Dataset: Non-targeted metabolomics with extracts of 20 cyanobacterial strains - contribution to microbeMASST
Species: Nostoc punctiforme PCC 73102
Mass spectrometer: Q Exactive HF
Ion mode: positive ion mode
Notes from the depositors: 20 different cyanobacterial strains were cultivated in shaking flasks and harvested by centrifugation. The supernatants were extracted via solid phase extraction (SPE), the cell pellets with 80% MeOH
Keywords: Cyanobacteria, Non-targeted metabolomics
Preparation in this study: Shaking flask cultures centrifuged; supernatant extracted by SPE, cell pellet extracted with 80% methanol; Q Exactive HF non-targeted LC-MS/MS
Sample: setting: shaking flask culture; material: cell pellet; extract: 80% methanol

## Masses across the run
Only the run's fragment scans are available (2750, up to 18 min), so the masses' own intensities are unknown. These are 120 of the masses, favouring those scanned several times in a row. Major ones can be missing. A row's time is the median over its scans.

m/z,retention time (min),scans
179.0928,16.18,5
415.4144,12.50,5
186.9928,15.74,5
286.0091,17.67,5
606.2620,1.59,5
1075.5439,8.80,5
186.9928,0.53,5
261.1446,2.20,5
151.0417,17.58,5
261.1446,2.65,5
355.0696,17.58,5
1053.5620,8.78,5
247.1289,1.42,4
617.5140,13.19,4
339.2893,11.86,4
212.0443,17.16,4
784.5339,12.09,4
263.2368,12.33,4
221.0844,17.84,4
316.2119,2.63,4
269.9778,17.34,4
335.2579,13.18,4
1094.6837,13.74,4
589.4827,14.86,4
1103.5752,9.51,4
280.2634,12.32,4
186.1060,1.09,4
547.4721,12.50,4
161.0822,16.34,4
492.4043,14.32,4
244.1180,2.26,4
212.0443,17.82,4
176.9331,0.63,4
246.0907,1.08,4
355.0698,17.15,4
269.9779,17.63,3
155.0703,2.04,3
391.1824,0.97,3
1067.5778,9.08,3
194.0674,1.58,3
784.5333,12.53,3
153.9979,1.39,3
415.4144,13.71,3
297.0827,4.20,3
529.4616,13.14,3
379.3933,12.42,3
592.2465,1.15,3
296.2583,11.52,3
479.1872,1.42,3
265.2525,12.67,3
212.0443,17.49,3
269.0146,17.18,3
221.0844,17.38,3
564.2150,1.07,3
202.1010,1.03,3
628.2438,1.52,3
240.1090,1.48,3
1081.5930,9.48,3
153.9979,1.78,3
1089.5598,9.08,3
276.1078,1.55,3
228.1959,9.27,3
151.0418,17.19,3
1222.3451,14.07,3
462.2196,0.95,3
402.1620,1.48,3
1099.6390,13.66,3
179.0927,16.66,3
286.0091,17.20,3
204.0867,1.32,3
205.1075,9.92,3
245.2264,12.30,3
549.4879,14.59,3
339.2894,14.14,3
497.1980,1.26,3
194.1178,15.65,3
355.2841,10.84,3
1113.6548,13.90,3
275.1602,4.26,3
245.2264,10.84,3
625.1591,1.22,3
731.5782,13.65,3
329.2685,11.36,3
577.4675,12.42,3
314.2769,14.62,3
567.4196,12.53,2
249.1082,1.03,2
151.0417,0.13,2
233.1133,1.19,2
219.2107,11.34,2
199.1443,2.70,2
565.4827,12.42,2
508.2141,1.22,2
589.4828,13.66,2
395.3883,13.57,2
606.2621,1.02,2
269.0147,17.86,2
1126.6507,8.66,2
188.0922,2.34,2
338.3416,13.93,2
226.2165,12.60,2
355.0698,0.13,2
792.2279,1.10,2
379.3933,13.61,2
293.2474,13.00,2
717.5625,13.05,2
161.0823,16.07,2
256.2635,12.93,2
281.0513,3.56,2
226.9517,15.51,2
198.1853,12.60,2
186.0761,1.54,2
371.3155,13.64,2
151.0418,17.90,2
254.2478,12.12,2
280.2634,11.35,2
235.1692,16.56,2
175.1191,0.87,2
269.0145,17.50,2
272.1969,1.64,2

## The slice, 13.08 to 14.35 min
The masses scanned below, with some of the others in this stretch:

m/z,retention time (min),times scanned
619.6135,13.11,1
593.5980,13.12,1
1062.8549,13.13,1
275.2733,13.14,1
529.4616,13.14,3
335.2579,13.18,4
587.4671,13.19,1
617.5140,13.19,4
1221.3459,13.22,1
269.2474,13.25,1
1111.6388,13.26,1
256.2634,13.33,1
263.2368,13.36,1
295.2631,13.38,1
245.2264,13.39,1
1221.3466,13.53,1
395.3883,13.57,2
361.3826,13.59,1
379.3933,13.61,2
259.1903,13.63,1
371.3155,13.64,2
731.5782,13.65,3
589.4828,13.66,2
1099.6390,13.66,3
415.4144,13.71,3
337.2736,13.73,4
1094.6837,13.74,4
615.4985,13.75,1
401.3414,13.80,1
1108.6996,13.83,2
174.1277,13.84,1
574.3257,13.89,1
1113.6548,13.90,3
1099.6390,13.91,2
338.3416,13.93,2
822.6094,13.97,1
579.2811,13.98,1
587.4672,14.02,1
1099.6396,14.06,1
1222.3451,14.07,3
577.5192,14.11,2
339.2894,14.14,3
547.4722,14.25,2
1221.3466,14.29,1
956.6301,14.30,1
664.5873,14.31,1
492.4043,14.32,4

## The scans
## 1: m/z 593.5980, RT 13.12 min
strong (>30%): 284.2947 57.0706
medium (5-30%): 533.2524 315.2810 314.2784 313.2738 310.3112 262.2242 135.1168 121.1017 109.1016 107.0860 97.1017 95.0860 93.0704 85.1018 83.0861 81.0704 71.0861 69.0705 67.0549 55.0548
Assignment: C38H77N2O2+; most likely C38H76N2O2 as [M+H]+. No structure assigned. Estimated probability 0.91.
Peak assignments: m/z 55.0548 C4H7+; m/z 57.0706 C4H9+; m/z 67.0549 C5H7+; m/z 69.0705 C5H9+; m/z 71.0861 C5H11+; m/z 81.0704 C6H9+; m/z 83.0861 C6H11+; m/z 85.1018 C6H13+; m/z 93.0704 C7H9+; m/z 95.0860 C7H11+; m/z 97.1017 C7H13+; m/z 107.0860 C8H11+; m/z 109.1016 C8H13+; m/z 121.1017 C9H13+; m/z 135.1168 C10H15+; m/z 284.2947 C18H38NO+; m/z 310.3112 C20H40NO+

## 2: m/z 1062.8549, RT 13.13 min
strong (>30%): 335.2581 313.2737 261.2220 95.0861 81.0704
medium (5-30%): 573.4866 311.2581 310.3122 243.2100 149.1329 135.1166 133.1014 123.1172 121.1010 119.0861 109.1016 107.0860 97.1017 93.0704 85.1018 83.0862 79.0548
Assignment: Fragments with one fitting formula: 149.1329 C11H17+, 133.1014 C10H13+, 123.1172 C9H15+, 119.0861 C9H11+, 109.1016 C8H13+, 107.0860 C8H11+, 97.1017 C7H13+, 95.0861 C7H11+, 93.0704 C7H9+, 85.1018 C6H13+, 83.0862 C6H11+, 81.0704 C6H9+, 79.0548 C6H7+.

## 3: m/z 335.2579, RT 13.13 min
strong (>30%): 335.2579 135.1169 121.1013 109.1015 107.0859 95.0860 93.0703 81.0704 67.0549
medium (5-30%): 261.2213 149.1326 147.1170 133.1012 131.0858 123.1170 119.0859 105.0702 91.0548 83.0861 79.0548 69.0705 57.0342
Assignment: Composition C21H35O3+; not identified further. Estimated probability 1.00.
Peak assignments: m/z 57.0342 C3H5O+; m/z 67.0549 C5H7+; m/z 69.0705 C5H9+; m/z 79.0548 C6H7+; m/z 81.0704 C6H9+; m/z 83.0861 C6H11+; m/z 91.0548 C7H7+; m/z 93.0703 C7H9+; m/z 95.0860 C7H11+; m/z 105.0702 C8H9+; m/z 107.0859 C8H11+; m/z 109.1015 C8H13+; m/z 119.0859 C9H11+; m/z 121.1013 C9H13+; m/z 123.1170 C9H15+; m/z 131.0858 C10H11+; m/z 133.1012 C10H13+; m/z 135.1169 C10H15+; m/z 147.1170 C11H15+; m/z 149.1326 C11H17+; m/z 261.2213 C18H29O+; m/z 335.2579 precursor

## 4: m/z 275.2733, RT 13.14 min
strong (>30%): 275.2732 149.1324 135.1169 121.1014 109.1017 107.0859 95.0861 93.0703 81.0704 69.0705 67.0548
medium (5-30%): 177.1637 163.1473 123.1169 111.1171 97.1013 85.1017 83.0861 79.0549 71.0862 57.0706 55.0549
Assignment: Composition C20H35+; not identified further. Estimated probability 1.00.
Peak assignments: m/z 55.0549 C4H7+; m/z 57.0706 C4H9+; m/z 67.0548 C5H7+; m/z 69.0705 C5H9+; m/z 71.0862 C5H11+; m/z 79.0549 C6H7+; m/z 81.0704 C6H9+; m/z 83.0861 C6H11+; m/z 85.1017 C6H13+; m/z 93.0703 C7H9+; m/z 95.0861 C7H11+; m/z 97.1013 C7H13+; m/z 107.0859 C8H11+; m/z 109.1017 C8H13+; m/z 111.1171 C8H15+; m/z 121.1014 C9H13+; m/z 123.1169 C9H15+; m/z 135.1169 C10H15+; m/z 149.1324 C11H17+; m/z 177.1637 C13H21+; m/z 275.2732 precursor

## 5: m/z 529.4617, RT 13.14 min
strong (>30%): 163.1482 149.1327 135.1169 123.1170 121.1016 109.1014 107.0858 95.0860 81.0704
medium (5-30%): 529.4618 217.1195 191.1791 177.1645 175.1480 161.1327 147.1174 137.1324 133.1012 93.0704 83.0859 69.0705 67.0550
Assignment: Composition C35H61O3+; not identified further. Estimated probability 0.99. Class: Prenol lipids.
Peak assignments: m/z 67.0550 C5H7+; m/z 69.0705 C5H9+; m/z 81.0704 C6H9+; m/z 83.0859 C6H11+; m/z 93.0704 C7H9+; m/z 95.0860 C7H11+; m/z 107.0858 C8H11+; m/z 109.1014 C8H13+; m/z 121.1016 C9H13+; m/z 123.1170 C9H15+; m/z 133.1012 C10H13+; m/z 135.1169 C10H15+; m/z 137.1324 C10H17+; m/z 147.1174 C11H15+; m/z 149.1327 C11H17+; m/z 161.1327 C12H17+; m/z 163.1482 C12H19+; m/z 175.1480 C13H19+; m/z 177.1645 C13H21+; m/z 191.1791 C14H23+; m/z 529.4618 precursor

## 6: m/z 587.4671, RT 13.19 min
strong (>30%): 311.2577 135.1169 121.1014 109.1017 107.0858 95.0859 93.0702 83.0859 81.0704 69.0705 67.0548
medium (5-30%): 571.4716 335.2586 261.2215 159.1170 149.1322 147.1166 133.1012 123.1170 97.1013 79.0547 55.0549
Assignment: Best ion formula, uncertain: C37H63O5+.
Peak assignments: m/z 55.0549 C4H7+; m/z 67.0548 C5H7+; m/z 69.0705 C5H9+; m/z 79.0547 C6H7+; m/z 81.0704 C6H9+; m/z 83.0859 C6H11+; m/z 93.0702 C7H9+; m/z 95.0859 C7H11+; m/z 97.1013 C7H13+; m/z 107.0858 C8H11+; m/z 109.1017 C8H13+; m/z 121.1014 C9H13+; m/z 123.1170 C9H15+; m/z 133.1012 C10H13+; m/z 135.1169 C10H15+; m/z 147.1166 C11H15+; m/z 149.1322 C11H17+; m/z 159.1170 C12H15+; m/z 261.2215 C18H29O+; m/z 335.2586 C21H35O3+

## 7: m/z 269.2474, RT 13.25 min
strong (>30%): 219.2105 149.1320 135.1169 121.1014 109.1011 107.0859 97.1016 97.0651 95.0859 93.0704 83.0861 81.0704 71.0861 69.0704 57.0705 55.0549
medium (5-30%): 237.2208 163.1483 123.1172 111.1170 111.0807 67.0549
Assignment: Composition C17H33O2+; not identified further. Estimated probability 1.00. Class: Fatty Acyls.
Possible structures for C17H34O3 [M+H-H2O]+ (probability): methyl 7-hydroxyhexadecanoate, CCCCCCCCCC(O)CCCCCC(=O)OC: 0.07; methyl 10-hydroxyhexadecanoate, CCCCCCC(O)CCCCCCCCC(=O)OC: 0.07; methyl 8-hydroxyhexadecanoate, CCCCCCCCC(O)CCCCCCC(=O)OC: 0.06; methyl 6-hydroxyhexadecanoate, CCCCCCCCCCC(O)CCCCC(=O)OC: 0.05; methyl 9-hydroxyhexadecanoate, CCCCCCCC(O)CCCCCCCC(=O)OC: 0.03; not listed: 0.72
Peak assignments: m/z 55.0549 C4H7+; m/z 57.0705 C4H9+; m/z 67.0549 C5H7+; m/z 69.0704 C5H9+; m/z 71.0861 C5H11+; m/z 81.0704 C6H9+; m/z 83.0861 C6H11+; m/z 93.0704 C7H9+; m/z 95.0859 C7H11+; m/z 97.0651 C6H9O+; m/z 97.1016 C7H13+; m/z 107.0859 C8H11+; m/z 109.1011 C8H13+; m/z 111.0807 C7H11O+; m/z 111.1170 C8H15+; m/z 121.1014 C9H13+; m/z 123.1172 C9H15+; m/z 135.1169 C10H15+; m/z 219.2105 C16H27+

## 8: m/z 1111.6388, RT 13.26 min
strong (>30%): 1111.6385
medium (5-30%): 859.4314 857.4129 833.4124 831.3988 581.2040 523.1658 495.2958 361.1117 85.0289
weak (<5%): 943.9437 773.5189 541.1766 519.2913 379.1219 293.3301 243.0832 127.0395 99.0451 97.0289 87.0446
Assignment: Fragments with one fitting formula: 127.0395 C6H7O3+, 97.0289 C5H5O2+, 87.0446 C4H7O2+, 85.0289 C4H5O2+.

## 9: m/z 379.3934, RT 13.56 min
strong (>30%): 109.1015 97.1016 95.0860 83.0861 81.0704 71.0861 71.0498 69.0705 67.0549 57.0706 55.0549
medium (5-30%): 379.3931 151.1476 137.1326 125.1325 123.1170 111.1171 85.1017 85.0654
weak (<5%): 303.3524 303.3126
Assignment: Composition C26H51O+; not identified further. Estimated probability 0.95.
Peak assignments: m/z 55.0549 C4H7+; m/z 57.0706 C4H9+; m/z 67.0549 C5H7+; m/z 69.0705 C5H9+; m/z 71.0498 C4H7O+; m/z 71.0861 C5H11+; m/z 81.0704 C6H9+; m/z 83.0861 C6H11+; m/z 85.0654 C5H9O+; m/z 85.1017 C6H13+; m/z 95.0860 C7H11+; m/z 97.1016 C7H13+; m/z 109.1015 C8H13+; m/z 111.1171 C8H15+; m/z 123.1170 C9H15+; m/z 125.1325 C9H17+; m/z 137.1326 C10H17+; m/z 151.1476 C11H19+; m/z 379.3931 precursor

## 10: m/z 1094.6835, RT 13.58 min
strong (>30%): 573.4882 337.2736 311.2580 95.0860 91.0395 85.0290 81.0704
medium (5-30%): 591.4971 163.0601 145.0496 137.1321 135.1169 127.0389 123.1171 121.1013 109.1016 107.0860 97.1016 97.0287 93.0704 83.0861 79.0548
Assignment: Fragments with one fitting formula: 145.0496 C6H9O4+, 135.1169 C10H15+, 127.0389 C6H7O3+, 123.1171 C9H15+, 121.1013 C9H13+, 109.1016 C8H13+, 107.0860 C8H11+, 97.1016 C7H13+, 97.0287 C5H5O2+, 95.0860 C7H11+, 93.0704 C7H9+, 91.0395 C3H7O3+, 85.0290 C4H5O2+, 83.0861 C6H11+, 81.0704 C6H9+, 79.0548 C6H7+.

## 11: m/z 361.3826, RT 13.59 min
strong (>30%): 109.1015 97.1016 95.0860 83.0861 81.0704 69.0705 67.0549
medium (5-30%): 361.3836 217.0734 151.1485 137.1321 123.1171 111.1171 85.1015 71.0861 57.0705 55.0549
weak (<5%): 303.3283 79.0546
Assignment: Composition C26H49+; not identified further. Estimated probability 0.92.
Peak assignments: m/z 55.0549 C4H7+; m/z 57.0705 C4H9+; m/z 67.0549 C5H7+; m/z 69.0705 C5H9+; m/z 71.0861 C5H11+; m/z 79.0546 C6H7+; m/z 81.0704 C6H9+; m/z 83.0861 C6H11+; m/z 85.1015 C6H13+; m/z 95.0860 C7H11+; m/z 97.1016 C7H13+; m/z 109.1015 C8H13+; m/z 111.1171 C8H15+; m/z 123.1171 C9H15+; m/z 137.1321 C10H17+; m/z 151.1485 C11H19+; m/z 361.3836 precursor

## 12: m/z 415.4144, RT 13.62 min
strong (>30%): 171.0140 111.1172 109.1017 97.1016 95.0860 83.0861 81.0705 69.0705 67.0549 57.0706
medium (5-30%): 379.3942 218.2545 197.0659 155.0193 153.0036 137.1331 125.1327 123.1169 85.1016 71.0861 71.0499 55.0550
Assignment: C26H55O3+; most likely C26H54O3 as [M+H]+. No structure assigned. Estimated probability 0.98.
Peak assignments: m/z 55.0550 C4H7+; m/z 57.0706 C4H9+; m/z 67.0549 C5H7+; m/z 69.0705 C5H9+; m/z 71.0499 C4H7O+; m/z 71.0861 C5H11+; m/z 81.0705 C6H9+; m/z 83.0861 C6H11+; m/z 85.1016 C6H13+; m/z 95.0860 C7H11+; m/z 97.1016 C7H13+; m/z 109.1017 C8H13+; m/z 111.1172 C8H15+; m/z 123.1169 C9H15+; m/z 125.1327 C9H17+; m/z 137.1331 C10H17+; m/z 379.3942 C26H51O+

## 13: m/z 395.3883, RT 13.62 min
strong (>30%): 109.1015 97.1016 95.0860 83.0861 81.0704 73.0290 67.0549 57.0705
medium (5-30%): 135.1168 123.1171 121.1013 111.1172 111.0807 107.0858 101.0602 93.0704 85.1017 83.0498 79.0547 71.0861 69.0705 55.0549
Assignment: Tentatively the lipid FA 26:1 (C26H50O2, [M+H]+). Estimated probability 0.69.
Peak assignments: m/z 55.0549 C4H7+; m/z 57.0705 C4H9+; m/z 67.0549 C5H7+; m/z 69.0705 C5H9+; m/z 71.0861 C5H11+; m/z 73.0290 C3H5O2+; m/z 79.0547 C6H7+; m/z 81.0704 C6H9+; m/z 83.0498 C5H7O+; m/z 83.0861 C6H11+; m/z 85.1017 C6H13+; m/z 93.0704 C7H9+; m/z 95.0860 C7H11+; m/z 97.1016 C7H13+; m/z 101.0602 C5H9O2+; m/z 107.0858 C8H11+; m/z 109.1015 C8H13+; m/z 111.0807 C7H11O+; m/z 111.1172 C8H15+; m/z 121.1013 C9H13+; m/z 123.1171 C9H15+; m/z 135.1168 C10H15+

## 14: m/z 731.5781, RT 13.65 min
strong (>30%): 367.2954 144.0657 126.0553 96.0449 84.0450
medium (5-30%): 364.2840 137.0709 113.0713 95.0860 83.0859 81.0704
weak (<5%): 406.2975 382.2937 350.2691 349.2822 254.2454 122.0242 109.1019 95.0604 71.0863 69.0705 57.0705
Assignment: Fragments with one fitting formula: 144.0657 C6H10NO3+, 137.0709 C7H9N2O+, 126.0553 C6H8NO2+, 113.0713 C5H9N2O+, 96.0449 C5H6NO+, 95.0860 C7H11+, 84.0450 C4H6NO+, 83.0859 C6H11+, 81.0704 C6H9+.

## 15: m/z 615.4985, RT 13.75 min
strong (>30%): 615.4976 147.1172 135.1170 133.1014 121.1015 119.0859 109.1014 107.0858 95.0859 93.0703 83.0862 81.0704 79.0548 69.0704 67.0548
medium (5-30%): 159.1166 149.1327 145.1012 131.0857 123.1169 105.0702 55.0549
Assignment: C39H67O5+; most likely C39H66O5 as [M+H]+. No structure assigned. Estimated probability 0.96. Class: Glycerolipids.
Peak assignments: m/z 55.0549 C4H7+; m/z 67.0548 C5H7+; m/z 69.0704 C5H9+; m/z 79.0548 C6H7+; m/z 81.0704 C6H9+; m/z 83.0862 C6H11+; m/z 93.0703 C7H9+; m/z 95.0859 C7H11+; m/z 105.0702 C8H9+; m/z 107.0858 C8H11+; m/z 109.1014 C8H13+; m/z 119.0859 C9H11+; m/z 121.1015 C9H13+; m/z 123.1169 C9H15+; m/z 131.0857 C10H11+; m/z 133.1014 C10H13+; m/z 135.1170 C10H15+; m/z 145.1012 C11H13+; m/z 147.1172 C11H15+; m/z 149.1327 C11H17+; m/z 159.1166 C12H15+; m/z 615.4976 precursor

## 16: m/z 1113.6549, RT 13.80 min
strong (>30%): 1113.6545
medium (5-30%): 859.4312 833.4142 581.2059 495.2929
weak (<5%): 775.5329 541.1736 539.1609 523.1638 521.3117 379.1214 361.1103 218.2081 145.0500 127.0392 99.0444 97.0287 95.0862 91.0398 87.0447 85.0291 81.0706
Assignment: Fragments with one fitting formula: 127.0392 C6H7O3+, 97.0287 C5H5O2+, 87.0447 C4H7O2+, 85.0291 C4H5O2+.

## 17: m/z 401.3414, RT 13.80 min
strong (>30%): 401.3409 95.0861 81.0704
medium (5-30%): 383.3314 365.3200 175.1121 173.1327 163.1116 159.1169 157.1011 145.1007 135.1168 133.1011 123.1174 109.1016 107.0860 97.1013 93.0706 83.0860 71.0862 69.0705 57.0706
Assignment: Composition C27H45O2+; not identified further. Estimated probability 1.00. Class: Steroids and steroid derivatives.
Peak assignments: m/z 57.0706 C4H9+; m/z 69.0705 C5H9+; m/z 71.0862 C5H11+; m/z 81.0704 C6H9+; m/z 83.0860 C6H11+; m/z 93.0706 C7H9+; m/z 95.0861 C7H11+; m/z 97.1013 C7H13+; m/z 107.0860 C8H11+; m/z 109.1016 C8H13+; m/z 123.1174 C9H15+; m/z 133.1011 C10H13+; m/z 135.1168 C10H15+; m/z 145.1007 C11H13+; m/z 157.1011 C12H13+; m/z 159.1169 C12H15+; m/z 163.1116 C11H15O+; m/z 173.1327 C13H17+; m/z 175.1121 C12H15O+; m/z 383.3314 C27H43O+; m/z 401.3409 precursor

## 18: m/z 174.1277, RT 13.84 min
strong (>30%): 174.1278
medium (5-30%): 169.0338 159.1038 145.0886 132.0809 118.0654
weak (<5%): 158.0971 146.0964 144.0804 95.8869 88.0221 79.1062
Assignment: Likely 2,2,4-Trimethyl-1,2-dihydroquinoline, CC1=CC(C)(C)Nc2ccccc21 (C12H15N, [M+H]+). Estimated probability 0.85. Class: Quinolines and derivatives.
Possible structures for C12H15N [M+H]+ (probability): 2,2,4-Trimethyl-1,2-dihydroquinoline, CC1=CC(C)(C)Nc2ccccc21: 0.85; not listed: 0.15
Peak assignments: m/z 118.0654 C8H8N+; m/z 132.0809 C9H10N+; m/z 144.0804 C10H10N+; m/z 145.0886 C10H11N+•; m/z 146.0964 C10H12N+; m/z 158.0971 C11H12N+; m/z 159.1038 C11H13N+•; m/z 174.1278 precursor

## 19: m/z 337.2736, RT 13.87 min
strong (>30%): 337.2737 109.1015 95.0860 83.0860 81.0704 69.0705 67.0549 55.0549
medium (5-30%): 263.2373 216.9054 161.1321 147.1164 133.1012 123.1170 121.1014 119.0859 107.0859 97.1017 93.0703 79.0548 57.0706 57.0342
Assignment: Composition C21H37O3+; not identified further. Estimated probability 1.00.
Peak assignments: m/z 55.0549 C4H7+; m/z 57.0342 C3H5O+; m/z 57.0706 C4H9+; m/z 67.0549 C5H7+; m/z 69.0705 C5H9+; m/z 79.0548 C6H7+; m/z 81.0704 C6H9+; m/z 83.0860 C6H11+; m/z 93.0703 C7H9+; m/z 95.0860 C7H11+; m/z 97.1017 C7H13+; m/z 107.0859 C8H11+; m/z 109.1015 C8H13+; m/z 119.0859 C9H11+; m/z 121.1014 C9H13+; m/z 123.1170 C9H15+; m/z 133.1012 C10H13+; m/z 147.1164 C11H15+; m/z 161.1321 C12H17+; m/z 263.2373 C18H31O+; m/z 337.2737 precursor

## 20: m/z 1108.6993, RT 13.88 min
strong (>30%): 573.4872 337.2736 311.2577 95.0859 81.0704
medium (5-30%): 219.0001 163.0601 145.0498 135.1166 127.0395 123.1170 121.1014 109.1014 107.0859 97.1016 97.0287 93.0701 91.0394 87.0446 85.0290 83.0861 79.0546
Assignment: Fragments with one fitting formula: 145.0498 C6H9O4+, 127.0395 C6H7O3+, 123.1170 C9H15+, 121.1014 C9H13+, 109.1014 C8H13+, 107.0859 C8H11+, 97.1016 C7H13+, 97.0287 C5H5O2+, 95.0859 C7H11+, 93.0701 C7H9+, 91.0394 C3H7O3+, 87.0446 C4H7O2+, 85.0290 C4H5O2+, 83.0861 C6H11+, 81.0704 C6H9+, 79.0546 C6H7+.

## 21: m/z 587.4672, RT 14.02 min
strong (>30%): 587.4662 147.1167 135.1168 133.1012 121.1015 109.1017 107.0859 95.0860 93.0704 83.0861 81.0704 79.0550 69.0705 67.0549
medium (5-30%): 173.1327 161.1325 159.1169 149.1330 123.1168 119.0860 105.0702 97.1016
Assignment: Best ion formula, uncertain: C37H63O5+.
Peak assignments: m/z 67.0549 C5H7+; m/z 69.0705 C5H9+; m/z 79.0550 C6H7+; m/z 81.0704 C6H9+; m/z 83.0861 C6H11+; m/z 93.0704 C7H9+; m/z 95.0860 C7H11+; m/z 97.1016 C7H13+; m/z 105.0702 C8H9+; m/z 107.0859 C8H11+; m/z 109.1017 C8H13+; m/z 119.0860 C9H11+; m/z 121.1015 C9H13+; m/z 123.1168 C9H15+; m/z 133.1012 C10H13+; m/z 135.1168 C10H15+; m/z 147.1167 C11H15+; m/z 149.1330 C11H17+; m/z 159.1169 C12H15+; m/z 161.1325 C12H17+; m/z 173.1327 C13H17+; m/z 587.4662 precursor

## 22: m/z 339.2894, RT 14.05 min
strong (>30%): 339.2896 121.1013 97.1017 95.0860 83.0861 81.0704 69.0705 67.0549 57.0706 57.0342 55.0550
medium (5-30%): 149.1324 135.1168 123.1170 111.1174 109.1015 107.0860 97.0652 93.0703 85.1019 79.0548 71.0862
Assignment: Composition C21H39O3+; not identified further. Estimated probability 1.00. Class: Glycerolipids.
Peak assignments: m/z 55.0550 C4H7+; m/z 57.0342 C3H5O+; m/z 57.0706 C4H9+; m/z 67.0549 C5H7+; m/z 69.0705 C5H9+; m/z 71.0862 C5H11+; m/z 79.0548 C6H7+; m/z 81.0704 C6H9+; m/z 83.0861 C6H11+; m/z 85.1019 C6H13+; m/z 93.0703 C7H9+; m/z 95.0860 C7H11+; m/z 97.0652 C6H9O+; m/z 97.1017 C7H13+; m/z 107.0860 C8H11+; m/z 109.1015 C8H13+; m/z 111.1174 C8H15+; m/z 121.1013 C9H13+; m/z 123.1170 C9H15+; m/z 135.1168 C10H15+; m/z 149.1324 C11H17+; m/z 339.2896 precursor

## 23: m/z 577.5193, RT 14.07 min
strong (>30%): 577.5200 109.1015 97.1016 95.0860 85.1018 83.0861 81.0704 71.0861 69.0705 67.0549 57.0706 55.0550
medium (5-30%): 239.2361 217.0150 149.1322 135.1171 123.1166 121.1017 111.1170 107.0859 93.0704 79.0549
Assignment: Composition C37H69O4+; not identified further. Estimated probability 1.00. Class: Glycerolipids.
Peak assignments: m/z 55.0550 C4H7+; m/z 57.0706 C4H9+; m/z 67.0549 C5H7+; m/z 69.0705 C5H9+; m/z 71.0861 C5H11+; m/z 79.0549 C6H7+; m/z 81.0704 C6H9+; m/z 83.0861 C6H11+; m/z 85.1018 C6H13+; m/z 93.0704 C7H9+; m/z 95.0860 C7H11+; m/z 97.1016 C7H13+; m/z 107.0859 C8H11+; m/z 109.1015 C8H13+; m/z 111.1170 C8H15+; m/z 121.1017 C9H13+; m/z 123.1166 C9H15+; m/z 135.1171 C10H15+; m/z 149.1322 C11H17+; m/z 577.5200 precursor

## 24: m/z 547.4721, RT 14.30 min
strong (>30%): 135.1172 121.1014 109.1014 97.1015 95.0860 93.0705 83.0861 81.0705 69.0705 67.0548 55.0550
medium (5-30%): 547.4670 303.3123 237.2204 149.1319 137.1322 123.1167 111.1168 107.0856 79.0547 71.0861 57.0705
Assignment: C35H63O4+; most likely C35H64O5 as [M+H-H2O]+. No structure assigned. Estimated probability 0.95. Class: Glycerolipids.
Peak assignments: m/z 55.0550 C4H7+; m/z 57.0705 C4H9+; m/z 67.0548 C5H7+; m/z 69.0705 C5H9+; m/z 71.0861 C5H11+; m/z 79.0547 C6H7+; m/z 81.0705 C6H9+; m/z 83.0861 C6H11+; m/z 93.0705 C7H9+; m/z 95.0860 C7H11+; m/z 97.1015 C7H13+; m/z 107.0856 C8H11+; m/z 109.1014 C8H13+; m/z 111.1168 C8H15+; m/z 121.1014 C9H13+; m/z 123.1167 C9H15+; m/z 135.1172 C10H15+; m/z 137.1322 C10H17+

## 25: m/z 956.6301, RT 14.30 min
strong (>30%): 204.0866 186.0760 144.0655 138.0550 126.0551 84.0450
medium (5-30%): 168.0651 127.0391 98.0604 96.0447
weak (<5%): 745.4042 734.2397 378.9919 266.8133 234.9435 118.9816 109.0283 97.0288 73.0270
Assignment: Fragments with one fitting formula: 144.0655 C6H10NO3+, 138.0550 C7H8NO2+, 127.0391 C6H7O3+, 126.0551 C6H8NO2+, 98.0604 C5H8NO+, 96.0447 C5H6NO+, 84.0450 C4H6NO+.

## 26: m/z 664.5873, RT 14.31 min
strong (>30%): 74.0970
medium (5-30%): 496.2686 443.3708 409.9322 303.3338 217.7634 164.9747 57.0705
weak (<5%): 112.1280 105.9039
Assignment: Tentative formulas, best first: C41H78NO5+, score 0.63. Fragments with one fitting formula: 74.0970 C4H12N+, 57.0705 C4H9+.

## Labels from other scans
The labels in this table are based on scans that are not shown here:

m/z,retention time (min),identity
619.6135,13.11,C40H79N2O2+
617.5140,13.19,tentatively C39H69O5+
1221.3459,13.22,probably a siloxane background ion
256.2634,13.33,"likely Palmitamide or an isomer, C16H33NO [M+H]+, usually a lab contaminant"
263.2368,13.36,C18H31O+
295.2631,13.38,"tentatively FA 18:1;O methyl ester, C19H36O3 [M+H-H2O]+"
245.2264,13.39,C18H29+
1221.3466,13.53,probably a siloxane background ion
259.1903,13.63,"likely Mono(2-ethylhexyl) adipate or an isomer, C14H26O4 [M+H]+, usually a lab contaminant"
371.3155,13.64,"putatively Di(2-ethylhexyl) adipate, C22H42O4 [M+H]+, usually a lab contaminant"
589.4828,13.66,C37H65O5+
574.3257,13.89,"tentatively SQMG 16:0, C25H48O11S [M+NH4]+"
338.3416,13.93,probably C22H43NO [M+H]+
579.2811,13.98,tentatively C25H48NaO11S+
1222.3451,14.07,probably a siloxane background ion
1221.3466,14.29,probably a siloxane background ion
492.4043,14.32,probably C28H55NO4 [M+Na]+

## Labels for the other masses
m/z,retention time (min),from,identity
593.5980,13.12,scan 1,probably C38H76N2O2 [M+H]+
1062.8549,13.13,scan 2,unlabelled
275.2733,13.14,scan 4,C20H35+
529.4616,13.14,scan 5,C35H61O3+
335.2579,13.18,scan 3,C21H35O3+
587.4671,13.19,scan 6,tentatively C37H63O5+
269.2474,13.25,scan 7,C17H33O2+
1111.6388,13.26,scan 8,unlabelled
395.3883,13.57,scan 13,"tentatively FA 26:1, C26H50O2 [M+H]+"
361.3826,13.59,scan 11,C26H49+
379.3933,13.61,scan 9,C26H51O+
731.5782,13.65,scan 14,unlabelled
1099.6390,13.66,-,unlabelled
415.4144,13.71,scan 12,probably C26H54O3 [M+H]+
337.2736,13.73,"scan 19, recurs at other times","C21H37O3+ (perhaps background, or a peak's tail)"
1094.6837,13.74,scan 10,unlabelled
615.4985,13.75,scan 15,probably C39H66O5 [M+H]+
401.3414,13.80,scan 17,C27H45O2+
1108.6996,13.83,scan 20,unlabelled
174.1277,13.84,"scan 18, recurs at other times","likely 2,2,4-Trimethyl-1,2-dihydroquinoline, C12H15N [M+H]+, usually a lab contaminant (perhaps background, or a peak's tail)"
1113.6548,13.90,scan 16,unlabelled
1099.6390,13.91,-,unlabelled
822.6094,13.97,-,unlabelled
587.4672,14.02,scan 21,tentatively C37H63O5+
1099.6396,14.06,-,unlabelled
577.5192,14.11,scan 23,C37H69O4+
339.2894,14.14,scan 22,C21H39O3+
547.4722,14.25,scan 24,probably C35H64O5 [M+H-H2O]+
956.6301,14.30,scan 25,unlabelled
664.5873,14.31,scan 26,unlabelled